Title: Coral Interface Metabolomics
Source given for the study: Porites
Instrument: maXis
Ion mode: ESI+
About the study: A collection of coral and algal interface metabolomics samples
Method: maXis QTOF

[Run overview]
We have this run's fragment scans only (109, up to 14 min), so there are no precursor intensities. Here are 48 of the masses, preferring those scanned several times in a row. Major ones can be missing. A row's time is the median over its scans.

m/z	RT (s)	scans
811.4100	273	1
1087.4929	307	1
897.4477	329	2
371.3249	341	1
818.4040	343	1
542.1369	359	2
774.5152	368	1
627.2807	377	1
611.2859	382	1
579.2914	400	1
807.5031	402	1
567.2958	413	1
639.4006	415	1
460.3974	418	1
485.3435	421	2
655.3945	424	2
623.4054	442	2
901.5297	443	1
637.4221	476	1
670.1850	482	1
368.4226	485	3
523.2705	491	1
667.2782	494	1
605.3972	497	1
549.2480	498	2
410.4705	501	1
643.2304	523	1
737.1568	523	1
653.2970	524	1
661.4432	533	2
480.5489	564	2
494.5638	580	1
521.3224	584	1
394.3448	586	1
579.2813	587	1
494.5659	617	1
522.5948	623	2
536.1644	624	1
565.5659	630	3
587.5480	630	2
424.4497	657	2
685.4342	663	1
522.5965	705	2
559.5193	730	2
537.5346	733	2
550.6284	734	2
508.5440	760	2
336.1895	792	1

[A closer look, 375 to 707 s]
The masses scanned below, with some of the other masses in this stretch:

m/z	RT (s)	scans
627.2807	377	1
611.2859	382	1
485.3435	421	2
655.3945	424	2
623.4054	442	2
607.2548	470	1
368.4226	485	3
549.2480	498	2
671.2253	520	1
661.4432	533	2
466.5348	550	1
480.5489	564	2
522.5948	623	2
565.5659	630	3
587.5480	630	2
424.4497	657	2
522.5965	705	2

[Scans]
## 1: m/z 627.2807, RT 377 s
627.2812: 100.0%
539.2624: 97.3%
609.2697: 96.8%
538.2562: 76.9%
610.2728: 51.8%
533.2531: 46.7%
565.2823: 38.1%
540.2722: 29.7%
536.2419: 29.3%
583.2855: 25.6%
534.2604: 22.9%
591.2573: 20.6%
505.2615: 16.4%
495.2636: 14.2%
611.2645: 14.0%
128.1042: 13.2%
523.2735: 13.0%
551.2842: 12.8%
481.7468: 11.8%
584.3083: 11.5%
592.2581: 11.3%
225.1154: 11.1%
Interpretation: Ion C35H39N4O7+, likely [M+H]+ of C35H38N4O7; structure open.
Peak formulas, by exact mass: 225.1154 C15H15NO+•; 495.2636 C32H35N2O3+; 505.2615 C32H33N4O2+; 523.2735 C34H37NO4+•; 534.2604 C30H36N3O6+ (C5H3NO lost); 565.2823 C34H37N4O4+ (CH2O3 lost); 591.2573 C35H35N4O5+ (2 H2O lost); 609.2697 C35H37N4O6+ (H2O lost); 611.2645 C35H37N3O7+•; 627.2812 C35H39N4O7+ (precursor)
Chance of each structure for C35H38N4O7 [M+H]+: CCC1=C(C)C2=NC1=CC1=NC(=C(CC(=O)OC)C3=NC(=CC4=NC(=C2)C(C(C)O)=C4C)C(C)C3CCC(=O)O)C(C(=O)O)=C1C (in silico): 0.05; CCC1c2cc3[nH]c4c(c3C)C(=O)C(O)(C(=O)OC)c4c3nc(cc4[nH]c(cc(n2)C1C)c(C(C)=O)c4C)C(C)C3CCC(=O)O: 0.05; CCC1c2cc3[nH]c4c(c3C)C(=O)C(C(=O)OC)c4c3nc(cc4[nH]c(cc(n2)C1C)c(C(C)=O)c4C)C(C)C3C(O)CC(=O)O (in silico): 0.03; other: 0.87

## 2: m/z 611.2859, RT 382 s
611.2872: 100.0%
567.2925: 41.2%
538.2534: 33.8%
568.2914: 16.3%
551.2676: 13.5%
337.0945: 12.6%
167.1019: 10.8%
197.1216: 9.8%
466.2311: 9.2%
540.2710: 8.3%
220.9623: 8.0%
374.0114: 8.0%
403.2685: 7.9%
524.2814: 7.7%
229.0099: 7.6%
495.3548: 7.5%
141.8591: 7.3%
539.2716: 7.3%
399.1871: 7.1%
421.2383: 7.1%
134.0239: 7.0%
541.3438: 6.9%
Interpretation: Neutral losses: C2H4O2 to 551.2676. No confident formula. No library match.

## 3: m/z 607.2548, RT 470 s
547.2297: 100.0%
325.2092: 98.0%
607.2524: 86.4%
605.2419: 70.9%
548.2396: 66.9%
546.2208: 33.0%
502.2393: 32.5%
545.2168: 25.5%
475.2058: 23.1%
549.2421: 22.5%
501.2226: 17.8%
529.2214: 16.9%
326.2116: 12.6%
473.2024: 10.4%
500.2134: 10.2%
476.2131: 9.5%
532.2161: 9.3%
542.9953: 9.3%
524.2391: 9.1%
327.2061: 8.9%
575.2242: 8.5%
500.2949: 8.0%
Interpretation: Best ion formula, uncertain: C35H35N4O6+. Another ion of the same compound would help confirm this.

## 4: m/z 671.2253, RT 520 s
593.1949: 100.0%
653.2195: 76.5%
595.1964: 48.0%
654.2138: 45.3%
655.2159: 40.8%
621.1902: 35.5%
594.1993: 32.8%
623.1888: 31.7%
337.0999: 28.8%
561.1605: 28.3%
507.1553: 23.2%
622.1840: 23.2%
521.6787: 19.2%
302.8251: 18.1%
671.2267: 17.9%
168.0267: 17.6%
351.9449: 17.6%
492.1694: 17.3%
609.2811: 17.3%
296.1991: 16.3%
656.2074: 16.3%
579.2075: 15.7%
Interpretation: Best ion formula, uncertain: C35H32F4N4NaO4+.
Peak formulas, by exact mass: 561.1605 C32H24F2N2NaO4+; 623.1888 C33H27F3N4NaO4+ (C2H5F lost); 671.2267 C35H32F4N4NaO4+ (precursor)

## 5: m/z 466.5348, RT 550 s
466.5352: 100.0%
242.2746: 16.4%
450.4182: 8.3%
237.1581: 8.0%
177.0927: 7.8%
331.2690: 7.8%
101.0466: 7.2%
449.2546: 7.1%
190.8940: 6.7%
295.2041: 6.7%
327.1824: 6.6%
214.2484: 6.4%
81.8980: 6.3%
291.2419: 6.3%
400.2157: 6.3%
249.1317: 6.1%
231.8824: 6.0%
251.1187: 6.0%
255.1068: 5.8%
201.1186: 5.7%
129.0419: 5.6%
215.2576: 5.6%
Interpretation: Best ion formula, uncertain: C32H68N+. A better scan would help confirm this.

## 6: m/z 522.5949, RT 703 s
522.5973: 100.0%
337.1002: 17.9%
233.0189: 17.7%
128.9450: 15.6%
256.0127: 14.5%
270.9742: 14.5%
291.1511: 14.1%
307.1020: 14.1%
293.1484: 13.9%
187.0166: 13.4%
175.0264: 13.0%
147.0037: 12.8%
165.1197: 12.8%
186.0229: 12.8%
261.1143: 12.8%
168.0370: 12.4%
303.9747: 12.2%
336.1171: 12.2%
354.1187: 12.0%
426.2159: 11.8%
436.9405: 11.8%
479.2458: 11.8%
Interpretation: Best ion formula, uncertain: C36H76N+. A better scan would help confirm this. Much of the strong signal is not assigned to this ion.

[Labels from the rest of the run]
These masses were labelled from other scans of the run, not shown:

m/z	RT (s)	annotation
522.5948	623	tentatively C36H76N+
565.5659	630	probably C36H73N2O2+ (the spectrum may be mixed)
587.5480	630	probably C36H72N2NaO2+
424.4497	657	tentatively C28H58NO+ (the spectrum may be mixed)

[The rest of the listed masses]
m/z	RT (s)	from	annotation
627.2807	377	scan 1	probably C35H38N4O7 [M+H]+
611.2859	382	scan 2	unassigned
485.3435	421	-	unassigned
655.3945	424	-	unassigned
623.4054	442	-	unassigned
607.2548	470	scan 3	tentatively C35H35N4O6+
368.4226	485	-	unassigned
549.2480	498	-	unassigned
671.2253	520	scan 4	tentatively C35H32F4N4NaO4+
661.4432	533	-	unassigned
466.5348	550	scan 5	tentatively C32H68N+
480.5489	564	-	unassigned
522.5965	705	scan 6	tentatively C36H76N+ (the spectrum may be mixed)